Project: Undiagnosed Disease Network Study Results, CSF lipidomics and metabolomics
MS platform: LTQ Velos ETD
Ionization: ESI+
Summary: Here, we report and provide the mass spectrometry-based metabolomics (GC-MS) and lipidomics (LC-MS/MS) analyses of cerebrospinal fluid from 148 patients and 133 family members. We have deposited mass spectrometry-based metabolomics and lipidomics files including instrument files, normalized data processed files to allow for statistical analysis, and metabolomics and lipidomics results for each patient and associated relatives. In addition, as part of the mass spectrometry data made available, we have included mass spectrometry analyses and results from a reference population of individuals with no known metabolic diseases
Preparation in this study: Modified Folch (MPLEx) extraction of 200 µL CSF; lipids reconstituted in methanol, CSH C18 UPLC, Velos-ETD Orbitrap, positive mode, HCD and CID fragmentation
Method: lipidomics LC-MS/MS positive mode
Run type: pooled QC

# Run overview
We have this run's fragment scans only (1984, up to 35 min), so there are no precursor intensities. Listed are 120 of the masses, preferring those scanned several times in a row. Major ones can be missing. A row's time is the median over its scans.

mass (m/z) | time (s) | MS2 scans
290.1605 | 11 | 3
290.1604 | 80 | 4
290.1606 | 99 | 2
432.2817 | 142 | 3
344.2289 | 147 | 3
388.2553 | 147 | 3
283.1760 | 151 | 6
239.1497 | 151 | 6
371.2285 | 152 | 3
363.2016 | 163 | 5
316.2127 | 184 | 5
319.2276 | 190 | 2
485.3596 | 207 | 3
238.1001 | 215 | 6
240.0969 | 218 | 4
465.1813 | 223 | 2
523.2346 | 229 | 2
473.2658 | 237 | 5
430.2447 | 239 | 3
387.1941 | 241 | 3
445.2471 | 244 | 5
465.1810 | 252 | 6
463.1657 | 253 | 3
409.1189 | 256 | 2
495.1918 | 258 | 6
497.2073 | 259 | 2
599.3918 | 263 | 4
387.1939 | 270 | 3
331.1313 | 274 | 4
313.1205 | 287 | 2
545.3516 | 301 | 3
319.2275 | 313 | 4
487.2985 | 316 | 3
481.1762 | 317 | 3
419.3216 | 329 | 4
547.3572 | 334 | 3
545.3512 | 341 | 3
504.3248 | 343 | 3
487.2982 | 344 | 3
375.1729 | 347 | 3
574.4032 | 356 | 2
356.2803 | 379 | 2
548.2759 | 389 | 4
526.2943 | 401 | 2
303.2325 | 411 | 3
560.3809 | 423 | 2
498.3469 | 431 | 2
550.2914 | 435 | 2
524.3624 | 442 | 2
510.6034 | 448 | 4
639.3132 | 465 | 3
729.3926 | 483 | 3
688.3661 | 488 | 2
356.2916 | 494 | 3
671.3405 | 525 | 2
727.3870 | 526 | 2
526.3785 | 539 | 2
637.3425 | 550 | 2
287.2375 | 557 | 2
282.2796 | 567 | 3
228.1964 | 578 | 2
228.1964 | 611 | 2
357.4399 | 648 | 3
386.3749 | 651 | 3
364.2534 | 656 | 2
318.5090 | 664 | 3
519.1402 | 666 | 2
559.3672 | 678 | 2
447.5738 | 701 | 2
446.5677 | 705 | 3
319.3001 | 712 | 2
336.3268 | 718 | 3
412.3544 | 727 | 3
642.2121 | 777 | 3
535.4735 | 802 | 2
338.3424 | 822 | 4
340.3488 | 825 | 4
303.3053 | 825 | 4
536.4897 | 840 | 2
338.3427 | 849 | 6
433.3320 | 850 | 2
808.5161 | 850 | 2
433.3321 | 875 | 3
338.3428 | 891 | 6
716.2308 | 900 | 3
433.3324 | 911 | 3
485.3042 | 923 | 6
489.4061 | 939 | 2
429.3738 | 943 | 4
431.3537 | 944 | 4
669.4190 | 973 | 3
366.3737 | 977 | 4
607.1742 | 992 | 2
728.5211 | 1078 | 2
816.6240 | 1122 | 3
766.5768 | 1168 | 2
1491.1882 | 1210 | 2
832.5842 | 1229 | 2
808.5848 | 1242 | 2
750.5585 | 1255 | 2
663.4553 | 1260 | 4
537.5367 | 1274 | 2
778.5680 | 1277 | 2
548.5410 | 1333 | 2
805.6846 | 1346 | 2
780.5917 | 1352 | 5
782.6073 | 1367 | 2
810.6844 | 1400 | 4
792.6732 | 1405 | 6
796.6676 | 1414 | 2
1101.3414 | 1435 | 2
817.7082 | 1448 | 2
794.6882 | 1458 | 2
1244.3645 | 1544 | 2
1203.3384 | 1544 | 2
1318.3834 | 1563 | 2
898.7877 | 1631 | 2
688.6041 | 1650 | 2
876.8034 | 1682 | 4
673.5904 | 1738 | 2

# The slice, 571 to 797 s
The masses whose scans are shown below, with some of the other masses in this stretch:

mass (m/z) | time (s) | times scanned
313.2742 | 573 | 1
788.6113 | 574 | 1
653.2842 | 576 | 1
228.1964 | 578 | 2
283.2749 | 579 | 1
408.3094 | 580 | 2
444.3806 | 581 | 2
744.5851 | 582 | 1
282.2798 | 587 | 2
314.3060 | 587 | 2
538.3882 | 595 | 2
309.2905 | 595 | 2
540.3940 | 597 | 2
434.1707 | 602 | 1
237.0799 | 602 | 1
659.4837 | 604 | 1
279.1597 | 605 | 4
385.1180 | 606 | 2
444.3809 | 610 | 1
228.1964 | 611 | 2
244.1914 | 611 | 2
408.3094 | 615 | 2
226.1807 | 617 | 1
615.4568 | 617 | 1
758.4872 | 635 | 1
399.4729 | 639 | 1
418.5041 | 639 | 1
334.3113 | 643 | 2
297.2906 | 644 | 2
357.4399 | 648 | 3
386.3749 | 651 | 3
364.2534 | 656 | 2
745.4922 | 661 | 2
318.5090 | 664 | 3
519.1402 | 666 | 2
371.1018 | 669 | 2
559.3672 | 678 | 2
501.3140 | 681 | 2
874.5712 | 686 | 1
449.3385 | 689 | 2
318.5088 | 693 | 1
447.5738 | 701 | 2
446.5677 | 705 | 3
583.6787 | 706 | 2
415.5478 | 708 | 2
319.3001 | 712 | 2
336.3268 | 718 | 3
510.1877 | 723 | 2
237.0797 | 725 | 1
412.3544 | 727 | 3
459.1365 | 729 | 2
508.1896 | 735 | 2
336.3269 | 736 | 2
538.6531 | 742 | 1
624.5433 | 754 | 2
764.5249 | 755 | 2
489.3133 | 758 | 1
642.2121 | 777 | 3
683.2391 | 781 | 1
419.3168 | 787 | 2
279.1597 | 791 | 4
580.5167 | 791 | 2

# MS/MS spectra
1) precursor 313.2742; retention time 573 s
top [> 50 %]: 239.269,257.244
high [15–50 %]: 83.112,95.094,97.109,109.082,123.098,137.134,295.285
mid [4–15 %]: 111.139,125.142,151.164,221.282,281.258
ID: Composition C19H37O3+; not identified further. This scan alone may not settle the call.

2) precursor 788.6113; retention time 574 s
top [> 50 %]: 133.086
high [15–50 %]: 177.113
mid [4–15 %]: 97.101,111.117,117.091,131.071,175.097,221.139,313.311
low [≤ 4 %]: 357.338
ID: Assigned product ions: 177.113 C8H17O4+, 133.086 C6H13O3+, 117.091 C6H13O2+, 97.101 C7H13+. Tentatively CCCCCCCCCCCCCCCCOCCOCCOCCOCCOCCOCCOCCOCCOCCOCCOCCOCCO or a related isomer (C40H82O13, [M+NH4]+). (p = 0.58) Class: Organooxygen compounds.

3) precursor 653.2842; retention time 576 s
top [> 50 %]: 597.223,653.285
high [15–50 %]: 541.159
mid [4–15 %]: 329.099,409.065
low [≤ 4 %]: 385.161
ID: Losses from the precursor: C4H8 to 597.223. Ranked ion formulas (unconfirmed): C36H40F3N2O6+, score 0.47. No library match.

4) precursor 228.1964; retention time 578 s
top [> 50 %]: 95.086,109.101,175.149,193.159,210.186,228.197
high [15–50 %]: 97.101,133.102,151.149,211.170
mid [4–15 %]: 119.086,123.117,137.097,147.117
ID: Composition C13H26NO2+; not identified further. (p = 1.00) Class: Fatty Acyls.

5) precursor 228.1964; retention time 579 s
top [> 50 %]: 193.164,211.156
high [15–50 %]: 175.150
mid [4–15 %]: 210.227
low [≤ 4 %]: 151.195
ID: Composition C13H26NO2+; not identified further. This scan alone may not settle the call. Some main peaks are unassigned, so the spectrum may be mixed.

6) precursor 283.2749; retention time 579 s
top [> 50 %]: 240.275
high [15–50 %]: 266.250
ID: Tentative composition C17H35N2O+. This scan alone may not settle the call. Some main peaks are unassigned, so the spectrum may be mixed.

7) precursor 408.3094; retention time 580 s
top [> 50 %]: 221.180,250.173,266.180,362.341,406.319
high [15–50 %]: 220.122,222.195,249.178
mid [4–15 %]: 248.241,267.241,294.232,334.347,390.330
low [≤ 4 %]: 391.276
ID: Tentative composition C22H43NNaO4+. This ion alone may not settle the call. Some main peaks are unassigned, so the spectrum may be mixed.

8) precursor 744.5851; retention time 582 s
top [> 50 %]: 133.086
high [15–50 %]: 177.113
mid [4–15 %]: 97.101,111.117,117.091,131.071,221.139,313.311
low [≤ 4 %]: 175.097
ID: Assigned ions: 177.113 C8H17O4+, 133.086 C6H13O3+. Tentatively CCCCCCCCCCCCCCCCOCCOCCOCCOCCOCCOCCOCCOCCOCCOCCOCCO or a related isomer (C38H78O12, [M+NH4]+). (p = 0.62)

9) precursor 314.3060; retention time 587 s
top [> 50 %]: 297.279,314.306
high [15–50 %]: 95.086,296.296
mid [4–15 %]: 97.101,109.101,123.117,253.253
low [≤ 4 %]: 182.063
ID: Fragments: 297.279 C19H37O2+, 296.296 C19H38NO+, 95.086 C7H11+. [M+H]+, C19H39NO2, CCCCCCCCCCCCCCCCC(=O)NCCO, Heptadecanoyl Ethanolamide [level 2] In shorthand, NAE 17:0. The spectrum does not place double bonds or branches.

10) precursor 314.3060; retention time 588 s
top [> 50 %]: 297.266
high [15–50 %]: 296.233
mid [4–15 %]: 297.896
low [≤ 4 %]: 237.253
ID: Composition C19H40NO2+; not identified further.

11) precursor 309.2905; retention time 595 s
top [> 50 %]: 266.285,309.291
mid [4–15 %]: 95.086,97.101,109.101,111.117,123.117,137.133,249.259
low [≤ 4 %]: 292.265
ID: Losses from the precursor: HNCO to 266.285. Fragments: 266.285 C18H36N+, 97.101 C7H13+. Tentatively [(9Z,12Z)-octadeca-9,12-dienyl]urea, CCCCCC=CCC=CCCCCCCCCNC(N)=O or a related isomer (C19H36N2O, [M+H]+). (p = 0.52)

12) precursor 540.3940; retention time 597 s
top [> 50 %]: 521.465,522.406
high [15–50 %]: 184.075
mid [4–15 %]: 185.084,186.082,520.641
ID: Tentative composition C27H57NO7P+. The selected precursor is its M+2 isotope peak.

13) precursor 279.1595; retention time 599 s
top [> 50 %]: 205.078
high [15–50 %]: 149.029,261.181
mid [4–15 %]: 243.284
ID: Composition C16H23O4+; not identified further. This scan alone may not settle the call. Some main peaks are unassigned, so the spectrum may be mixed.

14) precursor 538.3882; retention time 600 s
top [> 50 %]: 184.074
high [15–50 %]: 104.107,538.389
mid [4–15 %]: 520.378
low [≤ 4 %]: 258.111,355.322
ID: [M+H]+ of LPC 19:0, C27H56NO7P (rule-based lipid annotation).

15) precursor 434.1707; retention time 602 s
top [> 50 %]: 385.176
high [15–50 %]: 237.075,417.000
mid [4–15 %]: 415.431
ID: Tentative composition C23H21N7NaO+.

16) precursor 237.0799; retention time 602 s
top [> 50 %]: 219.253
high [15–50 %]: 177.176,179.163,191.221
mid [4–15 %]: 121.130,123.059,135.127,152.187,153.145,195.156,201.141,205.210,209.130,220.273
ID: Tentative composition C12H14ClN2O+. This scan alone may not settle the call.

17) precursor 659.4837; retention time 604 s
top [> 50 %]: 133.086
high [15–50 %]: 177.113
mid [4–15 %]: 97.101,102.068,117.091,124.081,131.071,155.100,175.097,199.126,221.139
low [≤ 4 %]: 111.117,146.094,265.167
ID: Small ions: 133.086 C6H13O3+, 131.071 C6H11O3+, 117.091 C6H13O2+. Often a marker: 133.086 (polyethylene glycol unit); isomers are possible. No confident formula. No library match.

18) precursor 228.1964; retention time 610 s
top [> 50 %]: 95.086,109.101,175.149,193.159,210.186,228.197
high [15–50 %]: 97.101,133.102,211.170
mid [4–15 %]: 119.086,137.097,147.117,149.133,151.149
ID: Peaks explained: 210.186 C13H24NO+, 193.159 C13H21O+, 175.149 C13H19+. Composition C13H26NO2+; not identified further. (p = 1.00) Class: Fatty Acyls.

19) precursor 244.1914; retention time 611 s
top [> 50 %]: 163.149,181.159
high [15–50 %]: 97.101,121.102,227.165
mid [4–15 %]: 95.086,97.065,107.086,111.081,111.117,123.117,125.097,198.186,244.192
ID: Fragment formulas: 227.165 C13H23O3+, 181.159 C12H21O+, 163.149 C12H19+. Composition C13H26NO3+; not identified further. (p = 1.00)

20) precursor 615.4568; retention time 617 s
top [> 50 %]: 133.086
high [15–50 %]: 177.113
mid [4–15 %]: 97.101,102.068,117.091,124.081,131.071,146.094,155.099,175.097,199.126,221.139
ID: Small ions: 133.086 C6H13O3+, 131.071 C6H11O3+, 117.091 C6H13O2+. Often a marker: 133.086 (polyethylene glycol unit); isomers are possible. No confident formula. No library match.

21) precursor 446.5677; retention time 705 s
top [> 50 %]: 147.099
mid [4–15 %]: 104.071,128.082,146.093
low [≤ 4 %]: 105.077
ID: Small ions: 128.082 C5H10N3O+, 104.071 C4H10NO2+. No confident formula. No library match.

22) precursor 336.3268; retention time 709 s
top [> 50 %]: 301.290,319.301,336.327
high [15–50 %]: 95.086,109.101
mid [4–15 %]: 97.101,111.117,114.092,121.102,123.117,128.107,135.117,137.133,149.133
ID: Peaks explained: 319.301 C22H39O+, 301.290 C22H37+, 123.117 C9H15+, 109.101 C8H13+, 97.101 C7H13+, 95.086 C7H11+. Composition C22H42NO+; not identified further. (p = 0.99)

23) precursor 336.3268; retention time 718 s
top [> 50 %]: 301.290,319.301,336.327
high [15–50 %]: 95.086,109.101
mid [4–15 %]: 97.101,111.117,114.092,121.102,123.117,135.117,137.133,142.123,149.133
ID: Assigned product ions: 319.301 C22H39O+, 301.290 C22H37+, 123.117 C9H15+, 109.101 C8H13+, 97.101 C7H13+, 95.086 C7H11+. Composition C22H42NO+; not identified further. (p = 0.99)

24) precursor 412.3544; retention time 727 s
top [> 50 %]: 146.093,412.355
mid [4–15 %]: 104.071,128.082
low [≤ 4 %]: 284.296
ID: Fragment formulas: 146.093 C5H12N3O2+, 128.082 C5H10N3O+, 104.071 C4H10NO2+. C23H46N3O3+; most likely C23H45N3O3 as [M+H]+. No structure assigned. (p = 0.97).
Ranked candidates for C23H45N3O3 [M+H]+:
- 13% CCCCCCCCCCCCCCCCCC(=O)NC(=N)N(C)CC(=O)OC (in silico)
- 3% CCCCCCCCCCCCCCCCCC(=O)N(CCCC(=O)O)C(=N)N (in silico)
- 84% other

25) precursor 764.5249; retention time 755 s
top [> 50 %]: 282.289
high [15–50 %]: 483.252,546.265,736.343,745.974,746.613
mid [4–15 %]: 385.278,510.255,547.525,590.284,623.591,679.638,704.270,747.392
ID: Tentative composition C43H75NO8P+.

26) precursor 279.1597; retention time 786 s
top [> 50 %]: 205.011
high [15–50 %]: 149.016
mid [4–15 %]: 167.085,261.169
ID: Composition C16H23O4+; not identified further. This scan alone may not settle the call. Some main peaks are unassigned, so the spectrum may be mixed.

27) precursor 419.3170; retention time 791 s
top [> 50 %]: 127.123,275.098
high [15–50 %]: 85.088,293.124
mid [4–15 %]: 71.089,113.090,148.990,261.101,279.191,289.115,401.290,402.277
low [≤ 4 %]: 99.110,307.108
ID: Composition C26H43O4+; not identified further. This scan alone may not settle the call. Some main peaks are unassigned, so the spectrum may be mixed.

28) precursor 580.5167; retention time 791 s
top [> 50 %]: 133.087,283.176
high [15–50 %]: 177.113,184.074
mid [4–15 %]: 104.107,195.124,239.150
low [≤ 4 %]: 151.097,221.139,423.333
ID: Fragment formulas: 283.176 C12H27O7+, 239.150 C10H23O6+, 195.124 C8H19O5+. C32H70NO7+; most likely C32H66O7 as [M+NH4]+. No structure assigned. (p = 0.74). Class: Organooxygen compounds.
Ranked candidates for C32H66O7 [M+NH4]+:
- 28% CCCCCCCCCCOCCOCCOCCOCCOCCOCCOCCCCCCCCCC
- 6% CCCCCCCCCCCCCCCCCCCCOCCOCCOCCOCCOCCOCCO (in silico)
- 66% other

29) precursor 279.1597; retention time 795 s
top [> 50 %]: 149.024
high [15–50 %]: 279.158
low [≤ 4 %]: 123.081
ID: Tentatively Dibutyl phthalate, CCCCOC(=O)c1ccccc1C(=O)OCCCC or a related isomer (C16H22O4, [M+H]+). (p = 0.51) Class: Benzene and substituted derivatives.

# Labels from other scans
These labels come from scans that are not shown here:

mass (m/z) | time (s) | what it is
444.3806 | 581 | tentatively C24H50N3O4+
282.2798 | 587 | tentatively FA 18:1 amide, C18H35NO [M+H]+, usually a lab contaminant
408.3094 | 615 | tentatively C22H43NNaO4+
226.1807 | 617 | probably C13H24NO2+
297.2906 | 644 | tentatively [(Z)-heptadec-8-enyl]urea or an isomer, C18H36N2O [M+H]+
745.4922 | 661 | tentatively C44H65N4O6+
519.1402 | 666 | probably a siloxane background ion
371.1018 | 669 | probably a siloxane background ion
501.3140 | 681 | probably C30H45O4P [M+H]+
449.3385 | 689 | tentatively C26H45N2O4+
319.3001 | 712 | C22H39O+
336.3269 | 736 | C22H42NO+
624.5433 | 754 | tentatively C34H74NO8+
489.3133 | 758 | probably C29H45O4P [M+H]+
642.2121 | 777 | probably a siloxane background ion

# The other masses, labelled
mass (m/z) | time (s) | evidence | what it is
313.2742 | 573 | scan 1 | probably C19H37O3+
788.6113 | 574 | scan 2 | tentatively CCCCCCCCCCCCCCCCOCCOCCOCCOCCOCCOCCOCCOCCOCCOCCOCCOCCO or an isomer, C40H82O13 [M+NH4]+, usually a lab contaminant
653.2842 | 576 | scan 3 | no label
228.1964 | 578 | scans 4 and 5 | C13H26NO2+
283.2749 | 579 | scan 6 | tentatively C17H35N2O+ (the spectrum may be mixed)
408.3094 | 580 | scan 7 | tentatively C22H43NNaO4+ (the spectrum may be mixed)
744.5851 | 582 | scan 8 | tentatively CCCCCCCCCCCCCCCCOCCOCCOCCOCCOCCOCCOCCOCCOCCOCCOCCO or an isomer, C38H78O12 [M+NH4]+, usually a lab contaminant
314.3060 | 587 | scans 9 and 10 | putatively Heptadecanoyl Ethanolamide or an isomer, C19H39NO2 [M+H]+
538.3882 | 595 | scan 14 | LPC 19:0, C27H56NO7P [M+H]+
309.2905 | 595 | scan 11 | tentatively [(9Z,12Z)-octadeca-9,12-dienyl]urea or an isomer, C19H36N2O [M+H]+
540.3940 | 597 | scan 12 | perhaps an isotope peak of C27H57NO7P+
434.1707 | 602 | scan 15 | tentatively C23H21N7NaO+
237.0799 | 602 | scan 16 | tentatively C12H14ClN2O+
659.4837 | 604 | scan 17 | no label
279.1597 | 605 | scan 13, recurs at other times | probably C16H23O4+ (the spectrum may be mixed) (perhaps background, or a peak's tail)
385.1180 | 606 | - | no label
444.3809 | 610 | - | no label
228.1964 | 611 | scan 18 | C13H26NO2+
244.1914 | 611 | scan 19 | C13H26NO3+
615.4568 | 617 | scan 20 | no label
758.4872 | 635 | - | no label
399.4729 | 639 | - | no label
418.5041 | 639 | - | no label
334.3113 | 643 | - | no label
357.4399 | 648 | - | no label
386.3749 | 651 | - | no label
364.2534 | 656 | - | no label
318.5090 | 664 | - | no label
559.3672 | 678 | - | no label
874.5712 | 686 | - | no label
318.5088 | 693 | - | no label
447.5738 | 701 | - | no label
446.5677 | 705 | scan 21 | no label
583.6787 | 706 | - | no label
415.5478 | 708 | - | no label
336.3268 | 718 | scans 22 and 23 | C22H42NO+
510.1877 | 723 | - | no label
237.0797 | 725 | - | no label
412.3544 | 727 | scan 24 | probably C23H45N3O3 [M+H]+
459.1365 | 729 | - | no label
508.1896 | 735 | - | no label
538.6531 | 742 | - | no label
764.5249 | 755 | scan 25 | tentatively C43H75NO8P+
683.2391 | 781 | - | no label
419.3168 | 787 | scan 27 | probably C26H43O4+ (the spectrum may be mixed)
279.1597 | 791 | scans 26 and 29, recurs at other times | tentatively Dibutyl phthalate or an isomer, C16H22O4 [M+H]+, usually a lab contaminant (perhaps background, or a peak's tail)
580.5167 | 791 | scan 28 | probably C32H66O7 [M+NH4]+